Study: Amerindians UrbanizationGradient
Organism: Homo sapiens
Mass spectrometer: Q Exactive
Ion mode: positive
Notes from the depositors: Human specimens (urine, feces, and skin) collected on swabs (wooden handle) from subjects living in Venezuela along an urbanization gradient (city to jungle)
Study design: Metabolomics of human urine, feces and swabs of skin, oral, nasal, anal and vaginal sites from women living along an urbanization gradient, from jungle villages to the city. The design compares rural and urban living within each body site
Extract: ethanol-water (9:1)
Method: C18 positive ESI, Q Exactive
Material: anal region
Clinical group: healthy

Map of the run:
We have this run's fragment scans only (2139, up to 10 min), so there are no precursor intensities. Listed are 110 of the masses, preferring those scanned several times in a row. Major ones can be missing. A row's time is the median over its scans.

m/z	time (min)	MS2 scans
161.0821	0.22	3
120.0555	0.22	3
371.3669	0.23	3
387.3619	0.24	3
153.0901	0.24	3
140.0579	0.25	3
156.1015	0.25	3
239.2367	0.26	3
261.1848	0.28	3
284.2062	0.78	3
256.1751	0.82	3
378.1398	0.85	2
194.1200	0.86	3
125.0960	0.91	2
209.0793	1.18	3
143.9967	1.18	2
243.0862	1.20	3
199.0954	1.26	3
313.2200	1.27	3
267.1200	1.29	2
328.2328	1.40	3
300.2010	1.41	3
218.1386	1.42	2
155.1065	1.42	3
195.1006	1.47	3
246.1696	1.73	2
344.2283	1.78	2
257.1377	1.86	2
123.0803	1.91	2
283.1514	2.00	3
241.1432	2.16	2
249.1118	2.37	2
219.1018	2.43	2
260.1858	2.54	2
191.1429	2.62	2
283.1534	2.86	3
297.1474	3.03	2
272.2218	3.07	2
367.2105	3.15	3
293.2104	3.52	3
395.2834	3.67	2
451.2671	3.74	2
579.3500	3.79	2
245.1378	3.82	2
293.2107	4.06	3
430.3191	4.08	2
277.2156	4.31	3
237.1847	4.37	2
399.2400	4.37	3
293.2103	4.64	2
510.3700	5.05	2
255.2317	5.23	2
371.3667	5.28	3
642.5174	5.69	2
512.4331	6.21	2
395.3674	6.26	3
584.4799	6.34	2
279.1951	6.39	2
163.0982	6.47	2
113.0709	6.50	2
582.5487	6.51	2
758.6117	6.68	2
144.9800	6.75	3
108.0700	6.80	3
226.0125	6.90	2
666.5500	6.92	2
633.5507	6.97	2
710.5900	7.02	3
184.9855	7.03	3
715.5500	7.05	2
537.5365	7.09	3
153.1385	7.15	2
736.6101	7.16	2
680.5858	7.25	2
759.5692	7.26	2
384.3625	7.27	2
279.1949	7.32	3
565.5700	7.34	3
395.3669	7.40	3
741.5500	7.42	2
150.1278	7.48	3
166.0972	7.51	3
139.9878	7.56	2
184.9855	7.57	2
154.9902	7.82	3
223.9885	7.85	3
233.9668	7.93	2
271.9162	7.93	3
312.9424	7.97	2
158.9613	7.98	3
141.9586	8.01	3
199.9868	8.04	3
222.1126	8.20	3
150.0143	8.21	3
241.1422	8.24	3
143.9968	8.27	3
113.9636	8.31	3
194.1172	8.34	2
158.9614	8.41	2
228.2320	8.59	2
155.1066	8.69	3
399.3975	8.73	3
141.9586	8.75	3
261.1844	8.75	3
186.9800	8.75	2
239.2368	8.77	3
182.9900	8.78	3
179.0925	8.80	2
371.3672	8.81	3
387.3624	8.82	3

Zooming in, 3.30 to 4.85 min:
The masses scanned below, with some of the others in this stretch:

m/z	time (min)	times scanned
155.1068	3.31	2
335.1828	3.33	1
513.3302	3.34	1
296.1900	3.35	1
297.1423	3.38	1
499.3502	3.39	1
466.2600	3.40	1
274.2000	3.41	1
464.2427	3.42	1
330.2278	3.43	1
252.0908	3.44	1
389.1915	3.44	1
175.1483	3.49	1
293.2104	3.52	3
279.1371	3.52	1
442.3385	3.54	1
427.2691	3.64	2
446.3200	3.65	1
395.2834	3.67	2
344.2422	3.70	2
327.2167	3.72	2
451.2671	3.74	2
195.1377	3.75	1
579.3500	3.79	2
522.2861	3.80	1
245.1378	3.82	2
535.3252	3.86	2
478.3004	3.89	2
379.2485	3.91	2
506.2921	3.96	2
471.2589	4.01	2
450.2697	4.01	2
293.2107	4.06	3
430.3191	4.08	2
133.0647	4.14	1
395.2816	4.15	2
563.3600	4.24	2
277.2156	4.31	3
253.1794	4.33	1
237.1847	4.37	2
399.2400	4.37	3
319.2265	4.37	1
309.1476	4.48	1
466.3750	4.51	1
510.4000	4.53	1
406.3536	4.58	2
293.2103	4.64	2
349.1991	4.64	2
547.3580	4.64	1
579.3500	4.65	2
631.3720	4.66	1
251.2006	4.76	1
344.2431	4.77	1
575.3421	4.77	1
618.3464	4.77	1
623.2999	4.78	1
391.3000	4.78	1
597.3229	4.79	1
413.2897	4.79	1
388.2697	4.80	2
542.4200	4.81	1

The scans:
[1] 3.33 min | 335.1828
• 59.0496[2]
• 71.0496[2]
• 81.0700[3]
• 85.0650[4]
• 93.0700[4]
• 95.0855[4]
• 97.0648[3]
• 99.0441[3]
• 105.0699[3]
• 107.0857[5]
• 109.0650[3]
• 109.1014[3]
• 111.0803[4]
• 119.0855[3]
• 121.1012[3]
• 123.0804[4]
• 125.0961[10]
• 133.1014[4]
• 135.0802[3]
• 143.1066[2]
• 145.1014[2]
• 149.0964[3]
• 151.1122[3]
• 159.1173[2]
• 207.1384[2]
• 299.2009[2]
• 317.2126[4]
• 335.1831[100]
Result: C17H28NaO5+; most likely C17H28O5 as [M+Na]+. No structure assigned. Another ion of the same compound would help confirm this. (p = 0.87).
Peak formulas, by exact mass: 59.0496 C3H7O+ | 71.0496 C4H7O+ | 81.0700 C6H9+ | 85.0650 C5H9O+ | 93.0700 C7H9+ | 95.0855 C7H11+ | 97.0648 C6H9O+ | 99.0441 C5H7O2+ | 105.0699 C8H9+ | 107.0857 C8H11+ | 109.0650 C7H9O+ | 109.1014 C8H13+ | 111.0803 C7H11O+ | 119.0855 C9H11+ | 123.0804 C8H11O+ | 135.0802 C9H11O+ | 143.1066 C8H15O2+ | 145.1014 C11H13+ | 149.0964 C10H13O+ | 151.1122 C10H15O+ | 159.1173 C12H15+ | 207.1384 C13H19O2+ | 335.1831 C17H28NaO5+ (precursor)

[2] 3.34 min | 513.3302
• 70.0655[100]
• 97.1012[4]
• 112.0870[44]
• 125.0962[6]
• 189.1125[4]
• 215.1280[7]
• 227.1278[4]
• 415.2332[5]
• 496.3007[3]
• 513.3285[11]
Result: Best ion formula, uncertain: C23H50N2O8P+. Another ion of the same compound would help confirm this. (p = 0.75).
Peak formulas, by exact mass: 70.0655 C4H8N+ | 215.1280 C11H19O4+ | 227.1278 C12H19O4+ | 513.3285 C23H50N2O8P+ (precursor)

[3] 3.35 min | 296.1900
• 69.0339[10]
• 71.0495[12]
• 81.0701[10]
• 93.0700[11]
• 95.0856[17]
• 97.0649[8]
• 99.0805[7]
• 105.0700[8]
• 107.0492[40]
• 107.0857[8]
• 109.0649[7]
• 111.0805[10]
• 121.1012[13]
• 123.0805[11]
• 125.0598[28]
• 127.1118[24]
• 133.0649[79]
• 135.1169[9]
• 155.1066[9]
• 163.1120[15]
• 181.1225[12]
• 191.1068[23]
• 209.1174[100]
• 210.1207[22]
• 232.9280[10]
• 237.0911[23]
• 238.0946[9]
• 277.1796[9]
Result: Fragments with one fitting formula: 135.1169 C10H15+, 107.0857 C8H11+, 105.0700 C8H9+, 95.0856 C7H11+, 93.0700 C7H9+, 81.0701 C6H9+, 71.0495 C4H7O+, 69.0339 C4H5O+. Formula: undetermined. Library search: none.

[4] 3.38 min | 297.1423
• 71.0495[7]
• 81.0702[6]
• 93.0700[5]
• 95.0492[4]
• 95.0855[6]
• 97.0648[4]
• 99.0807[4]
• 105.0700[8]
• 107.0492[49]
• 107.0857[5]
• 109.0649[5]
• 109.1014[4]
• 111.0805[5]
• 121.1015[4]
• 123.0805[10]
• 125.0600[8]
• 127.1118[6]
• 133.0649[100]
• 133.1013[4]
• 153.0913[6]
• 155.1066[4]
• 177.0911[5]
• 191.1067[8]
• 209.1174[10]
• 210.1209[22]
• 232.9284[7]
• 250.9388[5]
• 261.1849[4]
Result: Fragments with one fitting formula: 127.1118 C8H15O+, 125.0600 C7H9O2+, 123.0805 C8H11O+, 111.0805 C7H11O+, 107.0857 C8H11+, 105.0700 C8H9+, 95.0855 C7H11+, 81.0702 C6H9+, 71.0495 C4H7O+. Formula: undetermined. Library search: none.

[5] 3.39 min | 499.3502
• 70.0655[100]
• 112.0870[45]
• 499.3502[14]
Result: Fragments with one fitting formula: 112.0870 C5H10N3+, 70.0655 C4H8N+. Often a marker: 70.0655 (proline immonium); isomers are possible. Formula: undetermined. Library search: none.

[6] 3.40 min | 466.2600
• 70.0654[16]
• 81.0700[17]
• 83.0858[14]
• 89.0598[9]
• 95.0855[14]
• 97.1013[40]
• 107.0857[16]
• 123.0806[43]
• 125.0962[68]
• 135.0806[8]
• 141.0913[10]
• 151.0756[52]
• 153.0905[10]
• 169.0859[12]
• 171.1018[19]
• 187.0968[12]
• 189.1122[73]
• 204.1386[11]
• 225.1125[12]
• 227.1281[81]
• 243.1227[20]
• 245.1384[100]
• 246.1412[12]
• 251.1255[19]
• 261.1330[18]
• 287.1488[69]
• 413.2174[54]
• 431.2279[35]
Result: Fragments with one fitting formula: 171.1018 C9H15O3+, 141.0913 C8H13O2+, 135.0806 C9H11O+, 123.0806 C8H11O+, 107.0857 C8H11+, 97.1013 C7H13+, 95.0855 C7H11+, 89.0598 C4H9O2+, 83.0858 C6H11+, 81.0700 C6H9+, 70.0654 C4H8N+. Often a marker: 70.0654 (proline immonium); isomers are possible. Formula: undetermined. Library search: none.

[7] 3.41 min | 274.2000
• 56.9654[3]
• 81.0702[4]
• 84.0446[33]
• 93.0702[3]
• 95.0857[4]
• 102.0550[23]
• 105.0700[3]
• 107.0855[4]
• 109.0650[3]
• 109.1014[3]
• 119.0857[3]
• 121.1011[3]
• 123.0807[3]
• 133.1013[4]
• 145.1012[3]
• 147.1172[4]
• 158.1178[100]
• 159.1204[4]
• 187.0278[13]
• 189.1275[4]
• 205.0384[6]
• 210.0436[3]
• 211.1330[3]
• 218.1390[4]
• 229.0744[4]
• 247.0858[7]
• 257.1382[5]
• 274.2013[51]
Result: Best ion formula, uncertain: C14H28NO4+. (p = 0.74).
Peak formulas, by exact mass: 81.0702 C6H9+ | 84.0446 C4H6NO+ | 102.0550 C4H8NO2+ | 107.0855 C8H11+ | 158.1178 C8H16NO2+ | 274.2013 C14H28NO4+ (precursor)

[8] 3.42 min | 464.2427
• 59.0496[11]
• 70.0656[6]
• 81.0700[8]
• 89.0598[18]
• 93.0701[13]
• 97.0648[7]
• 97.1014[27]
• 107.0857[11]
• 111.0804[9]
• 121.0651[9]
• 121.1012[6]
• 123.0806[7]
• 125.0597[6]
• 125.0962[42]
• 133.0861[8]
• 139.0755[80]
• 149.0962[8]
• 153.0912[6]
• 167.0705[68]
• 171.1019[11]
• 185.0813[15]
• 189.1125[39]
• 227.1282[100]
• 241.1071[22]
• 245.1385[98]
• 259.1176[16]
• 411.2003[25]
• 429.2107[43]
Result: Fragments with one fitting formula: 171.1019 C9H15O3+, 149.0962 C10H13O+, 125.0597 C7H9O2+, 123.0806 C8H11O+, 121.0651 C8H9O+, 107.0857 C8H11+, 97.1014 C7H13+, 97.0648 C6H9O+, 93.0701 C7H9+, 89.0598 C4H9O2+, 81.0700 C6H9+, 70.0656 C4H8N+, 59.0496 C3H7O+. Often a marker: 89.0598 (polyethylene glycol unit); isomers are possible. Ranked ion formulas (unconfirmed): C21H39NO8P+, score 0.11. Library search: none.

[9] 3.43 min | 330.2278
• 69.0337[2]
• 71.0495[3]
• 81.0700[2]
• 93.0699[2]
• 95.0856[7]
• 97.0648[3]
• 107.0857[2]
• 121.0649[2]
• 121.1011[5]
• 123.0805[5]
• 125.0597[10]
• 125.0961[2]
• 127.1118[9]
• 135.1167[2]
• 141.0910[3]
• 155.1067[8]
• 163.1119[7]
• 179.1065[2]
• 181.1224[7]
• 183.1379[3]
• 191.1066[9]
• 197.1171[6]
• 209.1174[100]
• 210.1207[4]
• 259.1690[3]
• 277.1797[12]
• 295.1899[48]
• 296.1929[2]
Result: C17H32NO5+; most likely C17H28O5 as [M+NH4]+. No structure assigned. Some main peaks are unassigned, so the spectrum may be mixed.

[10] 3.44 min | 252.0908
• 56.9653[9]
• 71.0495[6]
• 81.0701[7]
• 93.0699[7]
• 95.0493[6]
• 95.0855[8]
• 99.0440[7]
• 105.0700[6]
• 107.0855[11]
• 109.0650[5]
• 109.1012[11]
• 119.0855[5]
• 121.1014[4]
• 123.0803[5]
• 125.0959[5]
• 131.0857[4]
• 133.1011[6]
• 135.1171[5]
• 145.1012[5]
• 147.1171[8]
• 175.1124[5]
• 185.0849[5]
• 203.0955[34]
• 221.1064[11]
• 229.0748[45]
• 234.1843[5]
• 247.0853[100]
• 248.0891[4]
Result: Fragments with one fitting formula: 147.1171 C11H15+, 119.0855 C9H11+, 109.1012 C8H13+, 109.0650 C7H9O+, 107.0855 C8H11+, 105.0700 C8H9+, 99.0440 C5H7O2+, 95.0855 C7H11+, 95.0493 C6H7O+, 93.0699 C7H9+, 81.0701 C6H9+, 71.0495 C4H7O+. Formula: undetermined. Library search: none.

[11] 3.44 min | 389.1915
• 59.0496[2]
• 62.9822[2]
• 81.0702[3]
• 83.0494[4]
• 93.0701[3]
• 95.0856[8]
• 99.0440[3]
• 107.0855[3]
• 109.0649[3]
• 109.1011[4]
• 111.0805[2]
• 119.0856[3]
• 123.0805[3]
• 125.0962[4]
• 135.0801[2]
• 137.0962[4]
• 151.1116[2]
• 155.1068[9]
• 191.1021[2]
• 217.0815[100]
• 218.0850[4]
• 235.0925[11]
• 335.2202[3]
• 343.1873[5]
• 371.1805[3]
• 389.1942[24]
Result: Best ion formula, uncertain: C20H30NaO6+. Another ion of the same compound would help confirm this.

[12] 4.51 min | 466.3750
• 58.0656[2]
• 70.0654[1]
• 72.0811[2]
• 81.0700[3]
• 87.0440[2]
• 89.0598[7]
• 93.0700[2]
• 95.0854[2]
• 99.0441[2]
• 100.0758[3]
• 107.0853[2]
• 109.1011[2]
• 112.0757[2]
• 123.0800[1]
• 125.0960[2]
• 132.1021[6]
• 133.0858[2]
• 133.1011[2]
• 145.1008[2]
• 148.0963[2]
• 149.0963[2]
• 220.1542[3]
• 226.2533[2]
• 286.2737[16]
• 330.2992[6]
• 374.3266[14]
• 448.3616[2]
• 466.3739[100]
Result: C24H52NO7+; most likely C24H52NO7 as [M]+. No structure assigned. (p = 0.81).
Peak formulas, by exact mass: 58.0656 C3H8N+ | 70.0654 C4H8N+ | 72.0811 C4H10N+ | 81.0700 C6H9+ | 87.0440 C4H7O2+ | 93.0700 C7H9+ | 95.0854 C7H11+ | 99.0441 C5H7O2+ | 100.0758 C5H10NO+ | 107.0853 C8H11+ | 109.1011 C8H13+ | 112.0757 C6H10NO+ | 123.0800 C8H11O+ | 132.1021 C6H14NO2+ | 145.1008 C11H13+ | 148.0963 C6H14NO3+ | 149.0963 C10H13O+ | 220.1542 C10H22NO4+ | 226.2533 C15H32N+ | 286.2737 C17H36NO2+ | 330.2992 C19H40NO3+ | 374.3266 C21H44NO4+ | 448.3616 C24H50NO6+ | 466.3739 C24H52NO7+ (precursor)

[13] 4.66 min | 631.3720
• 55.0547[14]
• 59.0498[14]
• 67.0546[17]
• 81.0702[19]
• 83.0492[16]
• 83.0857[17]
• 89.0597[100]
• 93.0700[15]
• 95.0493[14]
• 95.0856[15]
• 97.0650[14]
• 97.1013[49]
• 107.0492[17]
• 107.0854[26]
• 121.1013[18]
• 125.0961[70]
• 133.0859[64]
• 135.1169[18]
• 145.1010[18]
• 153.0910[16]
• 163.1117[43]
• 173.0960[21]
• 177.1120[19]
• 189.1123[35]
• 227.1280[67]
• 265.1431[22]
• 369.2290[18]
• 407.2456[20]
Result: Fragments with one fitting formula: 163.1117 C11H15O+, 145.1010 C11H13+, 135.1169 C10H15+, 107.0854 C8H11+, 107.0492 C7H7O+, 97.1013 C7H13+, 97.0650 C6H9O+, 95.0856 C7H11+, 95.0493 C6H7O+, 93.0700 C7H9+, 89.0597 C4H9O2+, 83.0857 C6H11+, 83.0492 C5H7O+, 81.0702 C6H9+, 67.0546 C5H7+, 59.0498 C3H7O+, 55.0547 C4H7+. Often a marker: 89.0597 (polyethylene glycol unit); isomers are possible. Formula: undetermined. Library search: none.

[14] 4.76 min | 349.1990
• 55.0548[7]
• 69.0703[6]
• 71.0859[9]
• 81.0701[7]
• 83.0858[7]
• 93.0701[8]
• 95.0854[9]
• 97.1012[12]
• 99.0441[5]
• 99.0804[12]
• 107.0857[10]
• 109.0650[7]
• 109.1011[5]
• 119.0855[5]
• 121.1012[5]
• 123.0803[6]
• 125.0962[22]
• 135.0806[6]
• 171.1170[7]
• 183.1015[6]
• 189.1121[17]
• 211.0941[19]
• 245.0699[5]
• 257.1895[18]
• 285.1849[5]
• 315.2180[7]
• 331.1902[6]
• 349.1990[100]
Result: Fragments with one fitting formula: 171.1170 C13H15+, 135.0806 C9H11O+, 119.0855 C9H11+, 109.1011 C8H13+, 109.0650 C7H9O+, 107.0857 C8H11+, 99.0804 C6H11O+, 99.0441 C5H7O2+, 97.1012 C7H13+, 95.0854 C7H11+, 93.0701 C7H9+, 83.0858 C6H11+, 81.0701 C6H9+, 71.0859 C5H11+, 69.0703 C5H9+, 55.0548 C4H7+. Ranked ion formulas (unconfirmed): C18H30NaO5+, score 0.17. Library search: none.

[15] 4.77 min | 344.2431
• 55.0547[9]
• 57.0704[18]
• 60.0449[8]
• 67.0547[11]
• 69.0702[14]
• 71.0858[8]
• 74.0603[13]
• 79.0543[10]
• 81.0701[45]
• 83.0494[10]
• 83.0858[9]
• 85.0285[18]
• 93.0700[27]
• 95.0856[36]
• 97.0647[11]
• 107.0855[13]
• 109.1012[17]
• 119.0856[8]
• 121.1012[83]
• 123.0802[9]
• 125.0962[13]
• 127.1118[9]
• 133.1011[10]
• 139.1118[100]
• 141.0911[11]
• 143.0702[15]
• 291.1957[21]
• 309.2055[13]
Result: C18H34NO5+; most likely C18H30O5 as [M+NH4]+. No structure assigned. (p = 0.80).
Peak formulas, by exact mass: 55.0547 C4H7+ | 57.0704 C4H9+ | 67.0547 C5H7+ | 69.0702 C5H9+ | 71.0858 C5H11+ | 79.0543 C6H7+ | 81.0701 C6H9+ | 83.0494 C5H7O+ | 83.0858 C6H11+ | 85.0285 C4H5O2+ | 93.0700 C7H9+ | 95.0856 C7H11+ | 97.0647 C6H9O+ | 107.0855 C8H11+ | 109.1012 C8H13+ | 119.0856 C9H11+ | 123.0802 C8H11O+ | 127.1118 C8H15O+ | 139.1118 C9H15O+ | 141.0911 C8H13O2+ | 143.0702 C7H11O3+ | 291.1957 C18H27O3+ | 309.2055 C18H29O4+

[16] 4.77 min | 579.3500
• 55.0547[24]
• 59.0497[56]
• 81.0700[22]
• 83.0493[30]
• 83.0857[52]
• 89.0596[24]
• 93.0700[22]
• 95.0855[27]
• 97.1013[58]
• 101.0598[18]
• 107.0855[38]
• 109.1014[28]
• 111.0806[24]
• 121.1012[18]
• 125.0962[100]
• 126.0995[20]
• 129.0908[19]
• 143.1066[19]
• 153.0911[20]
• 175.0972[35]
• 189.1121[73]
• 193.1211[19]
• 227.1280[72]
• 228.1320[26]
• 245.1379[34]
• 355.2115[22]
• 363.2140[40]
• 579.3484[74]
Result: Fragments with one fitting formula: 143.1066 C8H15O2+, 111.0806 C7H11O+, 109.1014 C8H13+, 107.0855 C8H11+, 101.0598 C5H9O2+, 97.1013 C7H13+, 95.0855 C7H11+, 93.0700 C7H9+, 89.0596 C4H9O2+, 83.0857 C6H11+, 83.0493 C5H7O+, 81.0700 C6H9+, 59.0497 C3H7O+, 55.0547 C4H7+. Often a marker: 89.0596 (polyethylene glycol unit); isomers are possible. Ranked ion formulas (unconfirmed): C30H52NaO9+, score 0.08. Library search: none.

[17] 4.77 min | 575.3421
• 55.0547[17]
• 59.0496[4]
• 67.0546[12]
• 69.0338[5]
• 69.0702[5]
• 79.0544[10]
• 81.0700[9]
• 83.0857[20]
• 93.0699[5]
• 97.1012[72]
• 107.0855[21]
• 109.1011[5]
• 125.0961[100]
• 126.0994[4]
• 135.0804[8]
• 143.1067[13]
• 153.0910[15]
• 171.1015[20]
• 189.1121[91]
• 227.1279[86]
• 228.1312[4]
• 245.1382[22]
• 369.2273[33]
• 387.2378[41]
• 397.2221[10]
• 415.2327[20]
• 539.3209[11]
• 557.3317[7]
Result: Best ion formula, uncertain: C29H51O11+.
Peak formulas, by exact mass: 55.0547 C4H7+ | 59.0496 C3H7O+ | 67.0546 C5H7+ | 69.0338 C4H5O+ | 69.0702 C5H9+ | 79.0544 C6H7+ | 81.0700 C6H9+ | 83.0857 C6H11+ | 93.0699 C7H9+ | 97.1012 C7H13+ | 107.0855 C8H11+ | 109.1011 C8H13+ | 135.0804 C9H11O+ | 143.1067 C8H15O2+ | 153.0910 C9H13O2+ | 171.1015 C9H15O3+ | 189.1121 C9H17O4+ | 227.1279 C12H19O4+ | 245.1382 C12H21O5+ | 369.2273 C20H33O6+ | 387.2378 C20H35O7+ | 397.2221 C21H33O7+ | 415.2327 C21H35O8+ | 539.3209 C29H47O9+ | 557.3317 C29H49O10+

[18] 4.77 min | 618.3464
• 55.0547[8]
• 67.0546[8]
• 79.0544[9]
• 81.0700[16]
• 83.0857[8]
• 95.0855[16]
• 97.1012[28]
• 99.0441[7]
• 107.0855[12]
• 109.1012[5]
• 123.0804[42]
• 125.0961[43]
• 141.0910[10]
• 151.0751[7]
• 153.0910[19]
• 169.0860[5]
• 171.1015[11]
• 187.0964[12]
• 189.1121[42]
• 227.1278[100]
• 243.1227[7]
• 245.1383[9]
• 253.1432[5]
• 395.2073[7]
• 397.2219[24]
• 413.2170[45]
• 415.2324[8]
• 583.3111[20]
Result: Neutral losses: H2O + NH3 to 583.3111. Fragments with one fitting formula: 141.0910 C8H13O2+, 123.0804 C8H11O+, 109.1012 C8H13+, 107.0855 C8H11+, 99.0441 C5H7O2+, 97.1012 C7H13+, 95.0855 C7H11+, 83.0857 C6H11+, 81.0700 C6H9+, 79.0544 C6H7+, 67.0546 C5H7+, 55.0547 C4H7+. Ranked ion formulas (unconfirmed): C30H52NO12+, score 0.23. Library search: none.

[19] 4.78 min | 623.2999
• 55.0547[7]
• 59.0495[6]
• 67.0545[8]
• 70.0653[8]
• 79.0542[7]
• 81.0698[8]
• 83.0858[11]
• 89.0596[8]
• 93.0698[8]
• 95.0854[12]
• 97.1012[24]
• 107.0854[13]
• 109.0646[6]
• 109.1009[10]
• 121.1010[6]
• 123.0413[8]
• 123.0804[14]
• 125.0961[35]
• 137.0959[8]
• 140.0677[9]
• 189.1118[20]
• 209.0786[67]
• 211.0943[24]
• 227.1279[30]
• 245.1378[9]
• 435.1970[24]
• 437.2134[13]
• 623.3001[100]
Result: Fragments with one fitting formula: 123.0804 C8H11O+, 109.1009 C8H13+, 107.0854 C8H11+, 97.1012 C7H13+, 95.0854 C7H11+, 93.0698 C7H9+, 89.0596 C4H9O2+, 83.0858 C6H11+, 81.0698 C6H9+, 79.0542 C6H7+, 70.0653 C4H8N+, 67.0545 C5H7+, 59.0495 C3H7O+, 55.0547 C4H7+. Formula: undetermined. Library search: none.

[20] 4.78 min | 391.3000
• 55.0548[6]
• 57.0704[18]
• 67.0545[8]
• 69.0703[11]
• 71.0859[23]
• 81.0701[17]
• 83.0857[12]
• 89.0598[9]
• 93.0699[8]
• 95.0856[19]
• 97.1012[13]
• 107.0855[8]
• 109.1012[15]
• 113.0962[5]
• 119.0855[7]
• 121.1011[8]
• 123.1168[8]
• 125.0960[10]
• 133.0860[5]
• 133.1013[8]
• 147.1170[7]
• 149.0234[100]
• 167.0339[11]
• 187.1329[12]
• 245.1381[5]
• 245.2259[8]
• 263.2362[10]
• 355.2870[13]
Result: Fragments with one fitting formula: 147.1170 C11H15+, 123.1168 C9H15+, 119.0855 C9H11+, 109.1012 C8H13+, 107.0855 C8H11+, 97.1012 C7H13+, 95.0856 C7H11+, 93.0699 C7H9+, 89.0598 C4H9O2+, 83.0857 C6H11+, 81.0701 C6H9+, 71.0859 C5H11+, 69.0703 C5H9+, 67.0545 C5H7+, 57.0704 C4H9+, 55.0548 C4H7+. Formula: undetermined. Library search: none.

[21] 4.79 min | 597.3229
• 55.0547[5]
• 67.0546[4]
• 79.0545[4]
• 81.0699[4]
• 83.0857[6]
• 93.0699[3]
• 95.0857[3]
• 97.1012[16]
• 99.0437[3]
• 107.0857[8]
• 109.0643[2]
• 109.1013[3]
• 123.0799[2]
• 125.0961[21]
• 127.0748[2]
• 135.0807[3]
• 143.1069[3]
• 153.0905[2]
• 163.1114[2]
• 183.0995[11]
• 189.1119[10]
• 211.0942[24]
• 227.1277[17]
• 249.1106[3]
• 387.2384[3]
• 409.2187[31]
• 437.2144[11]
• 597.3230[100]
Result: Best ion formula, uncertain: C29H50NaO11+.
Peak formulas, by exact mass: 55.0547 C4H7+ | 67.0546 C5H7+ | 79.0545 C6H7+ | 81.0699 C6H9+ | 83.0857 C6H11+ | 93.0699 C7H9+ | 95.0857 C7H11+ | 97.1012 C7H13+ | 99.0437 C5H7O2+ | 107.0857 C8H11+ | 109.0643 C7H9O+ | 109.1013 C8H13+ | 123.0799 C8H11O+ | 127.0748 C7H11O2+ | 135.0807 C9H11O+ | 143.1069 C8H15O2+ | 153.0905 C9H13O2+ | 163.1114 C11H15O+ | 183.0995 C8H16NaO3+ | 189.1119 C9H17O4+ | 211.0942 C9H16NaO4+ | 227.1277 C12H19O4+ | 249.1106 C12H18NaO4+ | 387.2384 C20H35O7+ | 409.2187 C20H34NaO7+ | 437.2144 C21H34NaO8+ | 597.3230 C29H50NaO11+ (precursor)

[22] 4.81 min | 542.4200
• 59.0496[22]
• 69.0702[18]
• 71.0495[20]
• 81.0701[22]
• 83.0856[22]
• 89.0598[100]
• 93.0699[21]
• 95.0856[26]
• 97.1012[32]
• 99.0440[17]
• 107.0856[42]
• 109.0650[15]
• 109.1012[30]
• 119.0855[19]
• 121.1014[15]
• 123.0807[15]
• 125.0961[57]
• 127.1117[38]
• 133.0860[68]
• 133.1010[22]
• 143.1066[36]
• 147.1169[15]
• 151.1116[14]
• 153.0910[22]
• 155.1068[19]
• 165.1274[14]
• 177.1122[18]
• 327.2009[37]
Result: Fragments with one fitting formula: 165.1274 C11H17O+, 155.1068 C9H15O2+, 147.1169 C11H15+, 143.1066 C8H15O2+, 127.1117 C8H15O+, 123.0807 C8H11O+, 119.0855 C9H11+, 109.1012 C8H13+, 109.0650 C7H9O+, 107.0856 C8H11+, 99.0440 C5H7O2+, 97.1012 C7H13+, 95.0856 C7H11+, 93.0699 C7H9+, 89.0598 C4H9O2+, 83.0856 C6H11+, 81.0701 C6H9+, 71.0495 C4H7O+, 69.0702 C5H9+, 59.0496 C3H7O+. Often a marker: 89.0598 (polyethylene glycol unit); isomers are possible. Formula: undetermined. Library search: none.

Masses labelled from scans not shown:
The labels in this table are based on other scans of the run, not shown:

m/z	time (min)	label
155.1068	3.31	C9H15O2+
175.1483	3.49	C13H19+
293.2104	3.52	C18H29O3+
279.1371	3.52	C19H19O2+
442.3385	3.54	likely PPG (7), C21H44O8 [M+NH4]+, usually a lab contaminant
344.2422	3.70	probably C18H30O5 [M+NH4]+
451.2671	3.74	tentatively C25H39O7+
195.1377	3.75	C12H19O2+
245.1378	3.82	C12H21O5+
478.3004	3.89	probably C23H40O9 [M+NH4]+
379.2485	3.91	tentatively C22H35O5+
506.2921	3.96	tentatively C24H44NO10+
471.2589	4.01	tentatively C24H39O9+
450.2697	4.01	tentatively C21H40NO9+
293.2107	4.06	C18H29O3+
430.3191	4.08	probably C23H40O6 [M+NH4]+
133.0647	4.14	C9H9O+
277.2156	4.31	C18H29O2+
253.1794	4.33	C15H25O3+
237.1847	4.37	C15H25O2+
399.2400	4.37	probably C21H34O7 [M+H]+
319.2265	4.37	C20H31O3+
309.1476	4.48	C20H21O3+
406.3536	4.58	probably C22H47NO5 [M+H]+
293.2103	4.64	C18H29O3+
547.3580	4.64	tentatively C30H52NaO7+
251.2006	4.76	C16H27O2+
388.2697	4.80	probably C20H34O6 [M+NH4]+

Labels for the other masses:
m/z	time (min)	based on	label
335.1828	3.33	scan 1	probably C17H28O5 [M+Na]+
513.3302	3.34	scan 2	tentatively C23H50N2O8P+
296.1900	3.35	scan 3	unlabelled
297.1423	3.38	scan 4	unlabelled
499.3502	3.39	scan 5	unlabelled
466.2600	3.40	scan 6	unlabelled
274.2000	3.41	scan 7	tentatively C14H28NO4+
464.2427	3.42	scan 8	unlabelled
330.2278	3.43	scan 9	probably C17H28O5 [M+NH4]+ (the spectrum may be mixed)
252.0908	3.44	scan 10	unlabelled
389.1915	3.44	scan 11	tentatively C20H30NaO6+
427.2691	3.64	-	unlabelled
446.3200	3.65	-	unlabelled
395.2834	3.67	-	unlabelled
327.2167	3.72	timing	probably [M+H]+ of the molecule that gives 344.2422 (C18H30O5)
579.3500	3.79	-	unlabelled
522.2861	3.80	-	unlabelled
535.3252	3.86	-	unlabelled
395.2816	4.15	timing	probably [M+H-H2O]+ of the molecule that gives 430.3191 (C23H40O6)
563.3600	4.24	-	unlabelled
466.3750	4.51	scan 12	probably C24H52NO7 [M]+
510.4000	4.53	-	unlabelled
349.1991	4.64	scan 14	unlabelled
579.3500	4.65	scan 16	unlabelled
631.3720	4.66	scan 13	unlabelled
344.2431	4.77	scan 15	probably C18H30O5 [M+NH4]+
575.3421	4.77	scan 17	tentatively C29H51O11+
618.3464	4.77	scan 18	unlabelled
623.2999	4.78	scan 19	unlabelled
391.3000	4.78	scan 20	unlabelled
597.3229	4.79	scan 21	tentatively C29H50NaO11+
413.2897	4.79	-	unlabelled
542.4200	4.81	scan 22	unlabelled

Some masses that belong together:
- At 3.70 min, 2 masses probably come from one molecule, C18H30O5: 344.2422 [M+NH4]+ and 327.2167 [M+H]+.
- At 4.08 min, 2 masses probably come from one molecule, C23H40O6: 430.3191 [M+NH4]+ and 395.2816 [M+H-H2O]+.